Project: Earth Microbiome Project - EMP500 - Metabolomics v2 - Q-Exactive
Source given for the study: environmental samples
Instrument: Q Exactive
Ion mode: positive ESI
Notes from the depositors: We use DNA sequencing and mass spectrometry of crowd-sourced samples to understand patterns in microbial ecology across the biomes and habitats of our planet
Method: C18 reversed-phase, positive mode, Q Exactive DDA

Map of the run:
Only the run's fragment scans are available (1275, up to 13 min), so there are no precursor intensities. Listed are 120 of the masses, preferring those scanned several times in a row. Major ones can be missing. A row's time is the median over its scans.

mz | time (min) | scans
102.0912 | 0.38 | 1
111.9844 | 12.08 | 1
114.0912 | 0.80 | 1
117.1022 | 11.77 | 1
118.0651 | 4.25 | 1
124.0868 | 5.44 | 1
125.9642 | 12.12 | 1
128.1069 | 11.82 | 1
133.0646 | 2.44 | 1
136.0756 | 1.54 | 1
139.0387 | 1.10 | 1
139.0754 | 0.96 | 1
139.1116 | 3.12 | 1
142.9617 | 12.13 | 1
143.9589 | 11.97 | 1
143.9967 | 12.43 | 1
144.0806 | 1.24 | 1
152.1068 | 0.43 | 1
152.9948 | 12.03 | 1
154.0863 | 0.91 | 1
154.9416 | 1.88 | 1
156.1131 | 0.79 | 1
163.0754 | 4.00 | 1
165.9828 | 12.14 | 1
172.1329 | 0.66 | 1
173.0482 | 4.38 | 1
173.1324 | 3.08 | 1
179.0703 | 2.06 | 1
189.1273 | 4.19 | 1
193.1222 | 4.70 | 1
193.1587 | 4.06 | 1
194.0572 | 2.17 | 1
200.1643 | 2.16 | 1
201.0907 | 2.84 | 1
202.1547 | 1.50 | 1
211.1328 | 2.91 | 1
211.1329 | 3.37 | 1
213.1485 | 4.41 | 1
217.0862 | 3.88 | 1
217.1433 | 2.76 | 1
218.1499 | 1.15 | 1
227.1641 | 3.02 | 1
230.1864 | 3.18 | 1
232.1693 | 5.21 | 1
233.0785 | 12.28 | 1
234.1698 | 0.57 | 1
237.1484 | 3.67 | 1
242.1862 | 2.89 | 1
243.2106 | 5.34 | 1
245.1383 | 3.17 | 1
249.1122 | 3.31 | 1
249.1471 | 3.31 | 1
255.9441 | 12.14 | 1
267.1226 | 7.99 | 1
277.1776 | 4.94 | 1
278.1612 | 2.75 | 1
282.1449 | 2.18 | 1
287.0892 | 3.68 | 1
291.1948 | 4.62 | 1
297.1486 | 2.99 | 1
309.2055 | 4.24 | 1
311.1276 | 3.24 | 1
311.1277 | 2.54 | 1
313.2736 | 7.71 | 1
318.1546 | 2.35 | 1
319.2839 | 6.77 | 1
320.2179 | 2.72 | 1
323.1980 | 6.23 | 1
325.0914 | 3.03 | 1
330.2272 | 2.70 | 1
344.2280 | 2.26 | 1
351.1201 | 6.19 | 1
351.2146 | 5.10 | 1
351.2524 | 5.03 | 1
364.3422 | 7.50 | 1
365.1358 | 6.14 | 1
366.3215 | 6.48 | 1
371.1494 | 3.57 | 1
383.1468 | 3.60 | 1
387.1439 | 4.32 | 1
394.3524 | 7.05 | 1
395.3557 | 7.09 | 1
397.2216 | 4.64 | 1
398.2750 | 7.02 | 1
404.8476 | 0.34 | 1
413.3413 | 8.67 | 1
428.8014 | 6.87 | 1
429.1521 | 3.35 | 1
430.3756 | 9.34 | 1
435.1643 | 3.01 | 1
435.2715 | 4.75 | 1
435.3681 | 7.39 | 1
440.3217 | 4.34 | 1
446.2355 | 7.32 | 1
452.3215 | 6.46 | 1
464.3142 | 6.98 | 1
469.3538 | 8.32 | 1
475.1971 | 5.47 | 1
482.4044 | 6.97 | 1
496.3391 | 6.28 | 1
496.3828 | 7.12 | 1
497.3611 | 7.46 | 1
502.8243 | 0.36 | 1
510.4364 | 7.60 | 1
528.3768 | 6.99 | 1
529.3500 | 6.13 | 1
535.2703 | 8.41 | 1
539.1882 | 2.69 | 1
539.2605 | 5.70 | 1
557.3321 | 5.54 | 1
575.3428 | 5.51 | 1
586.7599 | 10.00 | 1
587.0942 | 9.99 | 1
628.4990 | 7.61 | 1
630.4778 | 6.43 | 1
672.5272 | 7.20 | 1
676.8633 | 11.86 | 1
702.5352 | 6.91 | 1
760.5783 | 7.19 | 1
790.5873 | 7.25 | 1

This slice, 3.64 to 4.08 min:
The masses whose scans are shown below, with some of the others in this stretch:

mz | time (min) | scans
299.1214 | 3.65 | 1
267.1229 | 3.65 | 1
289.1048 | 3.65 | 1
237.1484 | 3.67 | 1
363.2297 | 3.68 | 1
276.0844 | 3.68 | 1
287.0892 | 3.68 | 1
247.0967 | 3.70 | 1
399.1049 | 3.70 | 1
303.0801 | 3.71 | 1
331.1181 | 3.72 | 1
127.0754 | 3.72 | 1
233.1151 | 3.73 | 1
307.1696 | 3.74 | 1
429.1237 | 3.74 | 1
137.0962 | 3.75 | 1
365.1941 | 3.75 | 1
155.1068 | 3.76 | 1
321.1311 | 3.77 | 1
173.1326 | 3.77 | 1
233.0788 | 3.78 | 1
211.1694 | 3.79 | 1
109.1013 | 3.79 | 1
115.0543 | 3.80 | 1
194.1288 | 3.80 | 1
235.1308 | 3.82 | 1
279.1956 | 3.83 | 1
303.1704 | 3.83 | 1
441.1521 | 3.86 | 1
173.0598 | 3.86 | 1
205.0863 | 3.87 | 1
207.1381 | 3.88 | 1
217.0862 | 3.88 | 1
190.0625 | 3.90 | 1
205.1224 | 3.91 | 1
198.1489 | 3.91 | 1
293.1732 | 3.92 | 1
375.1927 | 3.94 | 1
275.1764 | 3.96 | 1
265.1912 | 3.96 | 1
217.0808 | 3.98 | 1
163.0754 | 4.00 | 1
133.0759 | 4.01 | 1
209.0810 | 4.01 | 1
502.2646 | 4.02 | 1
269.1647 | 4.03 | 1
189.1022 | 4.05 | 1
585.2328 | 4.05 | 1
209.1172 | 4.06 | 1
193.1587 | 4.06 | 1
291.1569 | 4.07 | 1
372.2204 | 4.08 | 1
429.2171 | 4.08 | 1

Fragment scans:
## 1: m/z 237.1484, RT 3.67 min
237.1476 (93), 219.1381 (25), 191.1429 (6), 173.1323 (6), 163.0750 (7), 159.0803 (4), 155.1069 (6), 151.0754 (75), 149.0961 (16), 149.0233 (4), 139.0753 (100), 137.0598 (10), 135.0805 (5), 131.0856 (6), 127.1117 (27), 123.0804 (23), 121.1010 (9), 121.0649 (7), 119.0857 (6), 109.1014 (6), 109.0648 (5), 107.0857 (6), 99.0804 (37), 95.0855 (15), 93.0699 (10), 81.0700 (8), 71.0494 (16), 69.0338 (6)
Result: Ion formula C14H21O3+; adduct and structure open. Confidence 1.00.
Annotated peaks:
m/z 237.1476 precursor
m/z 219.1381 C14H19O2+ loss of H2O
m/z 191.1429 C13H19O+ loss of CH2O2
m/z 173.1323 C13H17+ loss of CH2O2 + H2O
m/z 163.0750 C10H11O2+ loss of C4H10O
m/z 159.0803 C11H11O+
m/z 155.1069 C9H15O2+ loss of C5H6O
m/z 151.0754 C9H11O2+ loss of C5H10O
m/z 149.0961 C10H13O+ loss of C4H8O2
m/z 139.0753 C8H11O2+ loss of C6H10O
m/z 137.0598 C8H9O2+
m/z 135.0805 C9H11O+
m/z 131.0856 C10H11+
m/z 127.1117 C8H15O+
m/z 123.0804 C8H11O+
m/z 121.1010 C9H13+
m/z 121.0649 C8H9O+
m/z 119.0857 C9H11+
m/z 109.1014 C8H13+
m/z 109.0648 C7H9O+
m/z 107.0857 C8H11+
m/z 99.0804 C6H11O+
m/z 95.0855 C7H11+
m/z 93.0699 C7H9+
m/z 81.0700 C6H9+
m/z 71.0494 C4H7O+
m/z 69.0338 C4H5O+

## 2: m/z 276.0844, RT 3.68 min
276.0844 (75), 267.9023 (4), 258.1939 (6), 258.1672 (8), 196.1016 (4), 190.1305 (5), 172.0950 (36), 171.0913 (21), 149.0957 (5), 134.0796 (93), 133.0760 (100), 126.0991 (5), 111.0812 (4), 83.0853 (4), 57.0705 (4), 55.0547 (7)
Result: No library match. Formula: undetermined. Low-mass fragments fit 171.0913 C11H11N2+, 133.0760 C8H9N2+, 55.0547 C4H7+.

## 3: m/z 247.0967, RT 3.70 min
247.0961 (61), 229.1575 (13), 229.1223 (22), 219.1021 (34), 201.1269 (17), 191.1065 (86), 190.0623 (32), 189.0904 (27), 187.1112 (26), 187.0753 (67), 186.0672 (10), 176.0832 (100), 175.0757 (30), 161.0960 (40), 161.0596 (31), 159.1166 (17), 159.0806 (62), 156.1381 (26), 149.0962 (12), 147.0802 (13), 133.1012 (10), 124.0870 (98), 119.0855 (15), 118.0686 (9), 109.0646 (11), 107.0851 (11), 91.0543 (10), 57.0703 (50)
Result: Ion formula C14H15O4+; adduct and structure open. Confidence 0.99.
Annotated peaks:
m/z 247.0961 precursor
m/z 219.1021 C13H15O3+ loss of CO
m/z 191.1065 C12H15O2+ loss of C2O2
m/z 190.0623 C11H10O3+•
m/z 189.0904 C12H13O2+ loss of C2H2O2
m/z 187.0753 C12H11O2+ loss of C2H4O2
m/z 176.0832 C11H12O2+•
m/z 175.0757 C11H11O2+ loss of C3H4O2
m/z 161.0960 C11H13O+ loss of C3H2O3
m/z 161.0596 C10H9O2+ loss of C4H6O2
m/z 159.1166 C12H15+ loss of C2O4
m/z 159.0806 C11H11O+ loss of C3H4O3
m/z 149.0962 C10H13O+ loss of C4H2O3
m/z 147.0802 C10H11O+
m/z 133.1012 C10H13+
m/z 119.0855 C9H11+
m/z 109.0646 C7H9O+
m/z 107.0851 C8H11+
m/z 91.0543 C7H7+
m/z 57.0703 C4H9+

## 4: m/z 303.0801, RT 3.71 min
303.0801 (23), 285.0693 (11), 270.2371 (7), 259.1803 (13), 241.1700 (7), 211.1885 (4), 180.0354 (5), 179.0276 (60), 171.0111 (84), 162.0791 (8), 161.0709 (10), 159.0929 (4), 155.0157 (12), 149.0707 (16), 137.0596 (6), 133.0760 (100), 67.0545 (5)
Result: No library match. Tentative formulas, best first: C15H15N2O3S+, score 0.85. Top candidate: [M+H]+ of C15H14N2O3S. Assuming C15H15N2O3S+: assigned ions: 285.0693 C15H13N2O2S+, 179.0276 C8H7N2OS+, 171.0111 C7H7O3S+, 161.0709 C9H9N2O+, 155.0157 C7H7O2S+, 149.0707 C8H9N2O+, 137.0596 C8H9O2+, 133.0760 C8H9N2+, 67.0545 C5H7+. Neutral losses: H2O to 285.0693.

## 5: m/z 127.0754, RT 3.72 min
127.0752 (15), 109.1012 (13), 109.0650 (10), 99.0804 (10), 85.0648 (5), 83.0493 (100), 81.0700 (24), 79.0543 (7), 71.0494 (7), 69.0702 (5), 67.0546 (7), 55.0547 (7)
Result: Ion formula C7H11O2+; adduct and structure open. Confidence 1.00.
Annotated peaks:
m/z 127.0752 precursor
m/z 109.0650 C7H9O+ loss of H2O
m/z 99.0804 C6H11O+ loss of CO
m/z 85.0648 C5H9O+ loss of C2H2O
m/z 83.0493 C5H7O+ loss of C2H4O
m/z 81.0700 C6H9+ loss of CH2O2
m/z 79.0543 C6H7+ loss of CH4O2
m/z 71.0494 C4H7O+ loss of C3H4O
m/z 69.0702 C5H9+ loss of C2H2O2
m/z 67.0546 C5H7+ loss of C2H4O2
m/z 55.0547 C4H7+ loss of C3H4O2

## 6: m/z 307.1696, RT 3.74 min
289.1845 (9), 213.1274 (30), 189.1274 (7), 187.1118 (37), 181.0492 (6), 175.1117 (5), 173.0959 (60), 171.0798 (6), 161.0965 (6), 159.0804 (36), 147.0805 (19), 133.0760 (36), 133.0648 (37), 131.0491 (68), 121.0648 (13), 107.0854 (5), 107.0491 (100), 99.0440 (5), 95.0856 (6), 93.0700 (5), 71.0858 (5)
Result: Ion formula C21H23O2+; adduct and structure open. Confidence 0.98.
Annotated peaks:
m/z 213.1274 C15H17O+ loss of C6H6O
m/z 189.1274 C13H17O+
m/z 187.1118 C13H15O+
m/z 175.1117 C12H15O+
m/z 173.0959 C12H13O+
m/z 171.0798 C12H11O+
m/z 161.0965 C11H13O+
m/z 159.0804 C11H11O+
m/z 147.0805 C10H11O+
m/z 133.0648 C9H9O+
m/z 131.0491 C9H7O+
m/z 121.0648 C8H9O+
m/z 107.0854 C8H11+
m/z 107.0491 C7H7O+
m/z 99.0440 C5H7O2+
m/z 95.0856 C7H11+
m/z 93.0700 C7H9+
m/z 71.0858 C5H11+

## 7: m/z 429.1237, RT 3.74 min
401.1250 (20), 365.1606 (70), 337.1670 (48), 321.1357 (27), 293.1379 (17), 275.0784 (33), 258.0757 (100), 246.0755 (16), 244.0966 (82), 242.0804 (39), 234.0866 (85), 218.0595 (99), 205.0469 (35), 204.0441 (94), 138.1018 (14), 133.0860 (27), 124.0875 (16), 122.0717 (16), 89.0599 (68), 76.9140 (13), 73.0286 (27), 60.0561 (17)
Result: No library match. Formula: undetermined. Low-mass fragments fit 133.0860 C6H13O3+, 122.0717 C6H8N3+, 89.0599 C4H9O2+, 73.0286 C3H5O2+. Possible markers: 133.0860 (polyethylene glycol unit), 89.0599 (polyethylene glycol unit).

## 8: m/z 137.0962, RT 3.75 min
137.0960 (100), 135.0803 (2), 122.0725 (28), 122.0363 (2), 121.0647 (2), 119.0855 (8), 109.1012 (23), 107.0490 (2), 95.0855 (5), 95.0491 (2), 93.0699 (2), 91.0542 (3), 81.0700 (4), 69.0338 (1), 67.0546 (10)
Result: Ion formula C9H13O+; adduct and structure open. Confidence 1.00.
Annotated peaks:
m/z 137.0960 precursor
m/z 122.0725 C8H10O+•
m/z 121.0647 C8H9O+ loss of CH4
m/z 119.0855 C9H11+ loss of H2O
m/z 109.1012 C8H13+ loss of CO
m/z 107.0490 C7H7O+ loss of C2H6
m/z 95.0855 C7H11+ loss of C2H2O
m/z 95.0491 C6H7O+ loss of C3H6
m/z 93.0699 C7H9+ loss of C2H4O
m/z 91.0542 C7H7+ loss of C2H6O
m/z 81.0700 C6H9+ loss of C3H4O
m/z 69.0338 C4H5O+ loss of C5H8
m/z 67.0546 C5H7+ loss of C4H6O

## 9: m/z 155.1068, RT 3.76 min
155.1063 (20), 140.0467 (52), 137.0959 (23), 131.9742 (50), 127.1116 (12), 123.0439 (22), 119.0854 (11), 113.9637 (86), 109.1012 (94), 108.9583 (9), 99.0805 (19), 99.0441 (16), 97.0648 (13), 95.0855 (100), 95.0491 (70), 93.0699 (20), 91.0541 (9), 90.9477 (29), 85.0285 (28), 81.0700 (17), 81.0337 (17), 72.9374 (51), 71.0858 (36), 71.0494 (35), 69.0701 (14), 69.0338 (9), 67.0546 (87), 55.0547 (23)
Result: Ion formula C9H15O2+; adduct and structure open. Confidence 1.00.
Ranked candidates:
5-pentyl-3H-furan-2-one, CCCCCC1=CCC(=O)O1 as [M+H]+ (0.10)
4-oxononanoic acid, CCCCCC(=O)CCC(=O)O as [M+H-H2O]+ (0.06)
none of these (0.84)
Annotated peaks:
m/z 155.1063 precursor
m/z 137.0959 C9H13O+ loss of H2O
m/z 127.1116 C8H15O+ loss of CO
m/z 119.0854 C9H11+ loss of 2 H2O
m/z 109.1012 C8H13+ loss of CH2O2
m/z 99.0805 C6H11O+ loss of C3H4O
m/z 99.0441 C5H7O2+ loss of C4H8
m/z 97.0648 C6H9O+ loss of C3H6O
m/z 95.0855 C7H11+ loss of C2H4O2
m/z 95.0491 C6H7O+ loss of C3H8O
m/z 93.0699 C7H9+ loss of C2H6O2
m/z 91.0541 C7H7+
m/z 85.0285 C4H5O2+ loss of C5H10
m/z 81.0700 C6H9+ loss of C3H6O2
m/z 81.0337 C5H5O+ loss of C4H10O
m/z 71.0858 C5H11+ loss of C4H4O2
m/z 71.0494 C4H7O+ loss of C5H8O
m/z 69.0701 C5H9+ loss of C4H6O2
m/z 69.0338 C4H5O+ loss of C5H10O
m/z 67.0546 C5H7+ loss of C4H8O2
m/z 55.0547 C4H7+

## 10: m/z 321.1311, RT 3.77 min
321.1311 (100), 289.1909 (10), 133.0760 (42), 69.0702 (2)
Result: Best ion formula, uncertain: C15H22NaO6+. A better scan would help confirm this.

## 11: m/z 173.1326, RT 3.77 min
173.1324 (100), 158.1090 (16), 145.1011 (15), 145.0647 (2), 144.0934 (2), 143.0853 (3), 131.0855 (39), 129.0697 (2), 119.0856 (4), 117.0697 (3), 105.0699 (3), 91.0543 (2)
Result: Ion formula C13H17+; adduct and structure open. Confidence 1.00.
Annotated peaks:
m/z 173.1324 precursor
m/z 158.1090 C12H14+•
m/z 145.1011 C11H13+ loss of C2H4
m/z 143.0853 C11H11+ loss of C2H6
m/z 131.0855 C10H11+ loss of C3H6
m/z 129.0697 C10H9+ loss of C3H8
m/z 119.0856 C9H11+ loss of C4H6
m/z 117.0697 C9H9+ loss of C4H8
m/z 105.0699 C8H9+ loss of C5H8
m/z 91.0543 C7H7+ loss of C6H10

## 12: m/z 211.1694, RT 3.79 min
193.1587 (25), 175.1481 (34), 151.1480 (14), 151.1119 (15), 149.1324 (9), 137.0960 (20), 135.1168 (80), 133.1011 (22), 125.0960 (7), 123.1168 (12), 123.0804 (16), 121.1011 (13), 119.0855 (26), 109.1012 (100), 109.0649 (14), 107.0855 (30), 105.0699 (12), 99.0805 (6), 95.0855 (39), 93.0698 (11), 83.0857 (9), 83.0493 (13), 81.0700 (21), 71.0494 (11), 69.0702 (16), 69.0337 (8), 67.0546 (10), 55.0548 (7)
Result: Ion formula C13H23O2+; adduct and structure open. Confidence 1.00.
Annotated peaks:
m/z 193.1587 C13H21O+ loss of H2O
m/z 175.1481 C13H19+ loss of 2 H2O
m/z 151.1480 C11H19+ loss of C2H4O2
m/z 151.1119 C10H15O+ loss of C3H8O
m/z 149.1324 C11H17+ loss of C2H6O2
m/z 137.0960 C9H13O+ loss of C4H10O
m/z 135.1168 C10H15+ loss of C3H8O2
m/z 133.1011 C10H13+
m/z 125.0960 C8H13O+ loss of C5H10O
m/z 123.1168 C9H15+ loss of C4H8O2
m/z 123.0804 C8H11O+ loss of C5H12O
m/z 121.1011 C9H13+ loss of C4H10O2
m/z 109.1012 C8H13+
m/z 109.0649 C7H9O+
m/z 107.0855 C8H11+
m/z 105.0699 C8H9+
m/z 99.0805 C6H11O+
m/z 95.0855 C7H11+
m/z 93.0698 C7H9+
m/z 83.0857 C6H11+
m/z 83.0493 C5H7O+
m/z 81.0700 C6H9+
m/z 71.0494 C4H7O+
m/z 69.0702 C5H9+
m/z 69.0337 C4H5O+
m/z 67.0546 C5H7+
m/z 55.0548 C4H7+

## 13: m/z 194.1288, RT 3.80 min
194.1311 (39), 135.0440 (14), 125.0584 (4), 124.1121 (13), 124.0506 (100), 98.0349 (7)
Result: Ion formula C10H16N3O+; adduct and structure open. Confidence 0.97.
Annotated peaks:
m/z 124.1121 C8H14N+ loss of C2H2N2O
m/z 124.0506 C5H6N3O+ loss of C5H10
m/z 98.0349 C3H4N3O+ loss of C7H12

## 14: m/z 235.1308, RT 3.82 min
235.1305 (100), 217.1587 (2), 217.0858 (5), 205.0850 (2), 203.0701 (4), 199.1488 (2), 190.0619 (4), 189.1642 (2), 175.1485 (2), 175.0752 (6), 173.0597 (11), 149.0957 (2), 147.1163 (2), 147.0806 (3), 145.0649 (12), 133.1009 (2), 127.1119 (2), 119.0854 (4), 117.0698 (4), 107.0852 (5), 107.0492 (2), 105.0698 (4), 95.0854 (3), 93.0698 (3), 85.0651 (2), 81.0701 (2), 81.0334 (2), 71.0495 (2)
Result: Best ion formula, uncertain: C12H20NaO3+. The call may need more than this one scan. Confidence 0.74.
Annotated peaks:
m/z 235.1305 precursor
m/z 149.0957 C10H13O+
m/z 147.1163 C11H15+
m/z 147.0806 C10H11O+
m/z 133.1009 C10H13+
m/z 127.1119 C8H15O+
m/z 119.0854 C9H11+
m/z 117.0698 C9H9+
m/z 107.0852 C8H11+
m/z 107.0492 C7H7O+
m/z 105.0698 C8H9+
m/z 95.0854 C7H11+
m/z 93.0698 C7H9+
m/z 85.0651 C5H9O+
m/z 81.0701 C6H9+
m/z 81.0334 C5H5O+
m/z 71.0495 C4H7O+

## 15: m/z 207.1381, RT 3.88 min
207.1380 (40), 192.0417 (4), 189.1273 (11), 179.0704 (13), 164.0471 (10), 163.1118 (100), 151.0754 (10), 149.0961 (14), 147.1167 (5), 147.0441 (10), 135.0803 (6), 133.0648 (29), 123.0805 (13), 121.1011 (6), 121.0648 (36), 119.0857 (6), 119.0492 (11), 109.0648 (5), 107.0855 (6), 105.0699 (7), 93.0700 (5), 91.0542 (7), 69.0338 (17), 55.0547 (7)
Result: Ion formula C13H19O2+; adduct and structure open. Confidence 1.00.
Annotated peaks:
m/z 207.1380 precursor
m/z 189.1273 C13H17O+ loss of H2O
m/z 163.1118 C11H15O+ loss of C2H4O
m/z 151.0754 C9H11O2+ loss of C4H8
m/z 149.0961 C10H13O+ loss of C3H6O
m/z 147.1167 C11H15+ loss of C2H4O2
m/z 135.0803 C9H11O+ loss of C4H8O
m/z 133.0648 C9H9O+ loss of C4H10O
m/z 123.0805 C8H11O+ loss of C5H8O
m/z 121.1011 C9H13+ loss of C4H6O2
m/z 121.0648 C8H9O+ loss of C5H10O
m/z 119.0857 C9H11+ loss of C4H8O2
m/z 119.0492 C8H7O+ loss of C5H12O
m/z 109.0648 C7H9O+ loss of C6H10O
m/z 107.0855 C8H11+
m/z 105.0699 C8H9+
m/z 93.0700 C7H9+
m/z 91.0542 C7H7+
m/z 69.0338 C4H5O+
m/z 55.0547 C4H7+

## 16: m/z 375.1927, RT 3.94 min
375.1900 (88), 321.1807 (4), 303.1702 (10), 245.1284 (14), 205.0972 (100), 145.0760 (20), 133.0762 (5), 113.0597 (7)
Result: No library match. Formula: undetermined. Low-mass fragments fit 145.0760 C9H9N2+, 113.0597 C6H9O2+.

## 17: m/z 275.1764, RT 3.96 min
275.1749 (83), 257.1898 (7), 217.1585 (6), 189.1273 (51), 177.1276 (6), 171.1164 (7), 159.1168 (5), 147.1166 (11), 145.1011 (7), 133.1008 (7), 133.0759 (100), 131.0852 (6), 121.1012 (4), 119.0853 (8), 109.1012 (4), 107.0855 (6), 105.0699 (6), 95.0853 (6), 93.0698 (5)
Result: C16H23N2O2+; most likely C16H22N2O2 as [M+H]+. No structure assigned. Confidence 0.71.
Annotated peaks:
m/z 275.1749 precursor
m/z 217.1585 C15H21O+ loss of CH2N2O
m/z 189.1273 C13H17O+ loss of C3H6N2O
m/z 177.1276 C12H17O+ loss of C4H6N2O
m/z 171.1164 C13H15+
m/z 159.1168 C12H15+
m/z 147.1166 C11H15+
m/z 145.1011 C11H13+
m/z 133.1008 C10H13+
m/z 133.0759 C8H9N2+
m/z 131.0852 C10H11+
m/z 121.1012 C9H13+
m/z 119.0853 C9H11+
m/z 109.1012 C8H13+
m/z 107.0855 C8H11+
m/z 105.0699 C8H9+
m/z 95.0853 C7H11+
m/z 93.0698 C7H9+

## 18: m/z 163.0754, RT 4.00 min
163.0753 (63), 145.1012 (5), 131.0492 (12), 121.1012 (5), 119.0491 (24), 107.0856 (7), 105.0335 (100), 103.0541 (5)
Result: Ion formula C10H11O2+; adduct and structure open. Confidence 1.00.
Annotated peaks:
m/z 163.0753 precursor
m/z 131.0492 C9H7O+ loss of CH4O
m/z 119.0491 C8H7O+ loss of C2H4O
m/z 107.0856 C8H11+ loss of C2O2
m/z 105.0335 C7H5O+ loss of C3H6O
m/z 103.0541 C8H7+ loss of C2H4O2

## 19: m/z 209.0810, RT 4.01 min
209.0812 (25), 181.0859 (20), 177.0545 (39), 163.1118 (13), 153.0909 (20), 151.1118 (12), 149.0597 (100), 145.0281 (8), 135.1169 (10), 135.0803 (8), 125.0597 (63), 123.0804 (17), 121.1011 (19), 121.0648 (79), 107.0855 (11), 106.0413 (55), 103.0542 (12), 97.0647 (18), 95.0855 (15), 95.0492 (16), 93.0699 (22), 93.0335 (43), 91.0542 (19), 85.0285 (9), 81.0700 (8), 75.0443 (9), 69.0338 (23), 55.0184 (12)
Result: Ion formula C11H13O4+; adduct and structure open. Confidence 1.00.
Annotated peaks:
m/z 209.0812 precursor
m/z 181.0859 C10H13O3+ loss of CO
m/z 177.0545 C10H9O3+ loss of CH4O
m/z 153.0909 C9H13O2+ loss of C2O2
m/z 149.0597 C9H9O2+ loss of C2H4O2
m/z 145.0281 C9H5O2+
m/z 135.0803 C9H11O+ loss of C2H2O3
m/z 125.0597 C7H9O2+ loss of C4H4O2
m/z 123.0804 C8H11O+ loss of C3H2O3
m/z 121.1011 C9H13+ loss of C2O4
m/z 121.0648 C8H9O+ loss of C3H4O3
m/z 107.0855 C8H11+
m/z 106.0413 C7H6O+•
m/z 103.0542 C8H7+
m/z 97.0647 C6H9O+
m/z 95.0855 C7H11+
m/z 95.0492 C6H7O+
m/z 93.0699 C7H9+
m/z 93.0335 C6H5O+
m/z 91.0542 C7H7+
m/z 85.0285 C4H5O2+
m/z 81.0700 C6H9+
m/z 75.0443 C3H7O2+
m/z 69.0338 C4H5O+
m/z 55.0184 C3H3O+

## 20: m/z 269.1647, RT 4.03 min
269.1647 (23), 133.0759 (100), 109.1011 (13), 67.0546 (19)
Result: C17H21N2O+; most likely C17H20N2O as [M+H]+. No structure assigned. Confidence 0.71.
Annotated peaks:
m/z 269.1647 precursor
m/z 133.0759 C8H9N2+
m/z 109.1011 C8H13+
m/z 67.0546 C5H7+

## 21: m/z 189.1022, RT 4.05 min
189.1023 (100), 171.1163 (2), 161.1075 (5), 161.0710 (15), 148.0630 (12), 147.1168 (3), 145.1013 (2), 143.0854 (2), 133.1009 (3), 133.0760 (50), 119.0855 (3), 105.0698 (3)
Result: C11H13N2O+; most likely C11H12N2O as [M+H]+. No structure assigned. Confidence 0.74.
Ranked candidates for C11H12N2O [M+H]+:
1-methyl-3-prop-2-enylbenzimidazol-2-one, C=CCn1c(=O)n(C)c2ccccc21 (0.10)
none of these (0.90)
Annotated peaks:
m/z 189.1023 precursor
m/z 161.1075 C10H13N2+ loss of CO
m/z 161.0710 C9H9N2O+ loss of C2H4
m/z 148.0630 C8H8N2O+•
m/z 133.1009 C10H13+ loss of CN2O
m/z 133.0760 C8H9N2+ loss of C3H4O
m/z 119.0855 C9H11+ loss of C2H2N2O
m/z 105.0698 C8H9+ loss of C3H4N2O

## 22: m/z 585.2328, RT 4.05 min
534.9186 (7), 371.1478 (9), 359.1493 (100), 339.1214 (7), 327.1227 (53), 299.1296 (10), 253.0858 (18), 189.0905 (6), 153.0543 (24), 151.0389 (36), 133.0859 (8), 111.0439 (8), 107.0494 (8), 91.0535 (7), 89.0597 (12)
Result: Best ion formula, uncertain: C31H37O11+. Confidence 0.78.
Annotated peaks:
m/z 371.1478 C21H23O6+
m/z 359.1493 C20H23O6+
m/z 339.1214 C20H19O5+
m/z 327.1227 C19H19O5+
m/z 253.0858 C16H13O3+
m/z 189.0905 C12H13O2+
m/z 153.0543 C8H9O3+
m/z 151.0389 C8H7O3+
m/z 133.0859 C6H13O3+
m/z 111.0439 C6H7O2+
m/z 107.0494 C7H7O+
m/z 91.0535 C7H7+
m/z 89.0597 C4H9O2+

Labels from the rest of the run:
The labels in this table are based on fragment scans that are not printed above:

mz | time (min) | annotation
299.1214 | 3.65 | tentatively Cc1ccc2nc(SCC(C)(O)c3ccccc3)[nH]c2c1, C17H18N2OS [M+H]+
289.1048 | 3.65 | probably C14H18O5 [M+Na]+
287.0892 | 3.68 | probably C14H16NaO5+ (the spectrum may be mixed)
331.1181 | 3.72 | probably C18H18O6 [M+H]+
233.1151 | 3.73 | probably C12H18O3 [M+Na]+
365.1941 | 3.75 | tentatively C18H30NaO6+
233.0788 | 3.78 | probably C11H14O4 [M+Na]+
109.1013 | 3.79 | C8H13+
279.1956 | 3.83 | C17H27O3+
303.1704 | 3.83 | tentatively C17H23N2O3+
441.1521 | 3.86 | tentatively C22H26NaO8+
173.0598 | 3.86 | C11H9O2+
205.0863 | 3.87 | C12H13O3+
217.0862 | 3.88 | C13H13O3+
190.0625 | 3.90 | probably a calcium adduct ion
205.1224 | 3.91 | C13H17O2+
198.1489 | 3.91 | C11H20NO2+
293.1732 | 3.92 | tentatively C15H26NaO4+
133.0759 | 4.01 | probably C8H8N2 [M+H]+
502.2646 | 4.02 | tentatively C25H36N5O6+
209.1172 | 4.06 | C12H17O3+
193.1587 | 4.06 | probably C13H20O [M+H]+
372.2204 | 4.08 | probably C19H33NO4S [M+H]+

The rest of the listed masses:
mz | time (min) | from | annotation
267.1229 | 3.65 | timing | probably [M+H]+ of the molecule that gives 289.1048 (C14H18O5)
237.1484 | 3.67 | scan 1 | C14H21O3+
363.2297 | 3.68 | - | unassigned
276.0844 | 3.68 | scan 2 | unassigned
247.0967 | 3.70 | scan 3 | C14H15O4+
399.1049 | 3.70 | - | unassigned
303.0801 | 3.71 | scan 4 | unassigned
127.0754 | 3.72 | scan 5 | C7H11O2+
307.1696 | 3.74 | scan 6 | C21H23O2+
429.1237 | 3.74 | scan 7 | unassigned
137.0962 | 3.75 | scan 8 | C9H13O+
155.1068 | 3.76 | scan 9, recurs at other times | C9H15O2+ (perhaps background, or a peak's tail)
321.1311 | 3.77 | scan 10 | tentatively C15H22NaO6+
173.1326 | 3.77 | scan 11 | C13H17+
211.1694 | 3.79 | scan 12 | C13H23O2+
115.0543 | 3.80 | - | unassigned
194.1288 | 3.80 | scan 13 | C10H16N3O+
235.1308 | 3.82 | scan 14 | tentatively C12H20NaO3+
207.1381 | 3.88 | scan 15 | C13H19O2+
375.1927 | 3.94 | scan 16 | unassigned
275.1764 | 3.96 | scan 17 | probably C16H22N2O2 [M+H]+
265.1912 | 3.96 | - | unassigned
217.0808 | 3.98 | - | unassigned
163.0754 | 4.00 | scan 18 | C10H11O2+
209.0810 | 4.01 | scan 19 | C11H13O4+
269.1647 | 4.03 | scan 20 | probably C17H20N2O [M+H]+
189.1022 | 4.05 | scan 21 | probably C11H12N2O [M+H]+
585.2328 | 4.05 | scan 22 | tentatively C31H37O11+
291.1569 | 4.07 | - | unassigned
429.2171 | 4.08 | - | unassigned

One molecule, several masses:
- At 3.65 min, 2 masses probably come from one molecule, C14H18O5: 289.1048 [M+Na]+ and 267.1229 [M+H]+.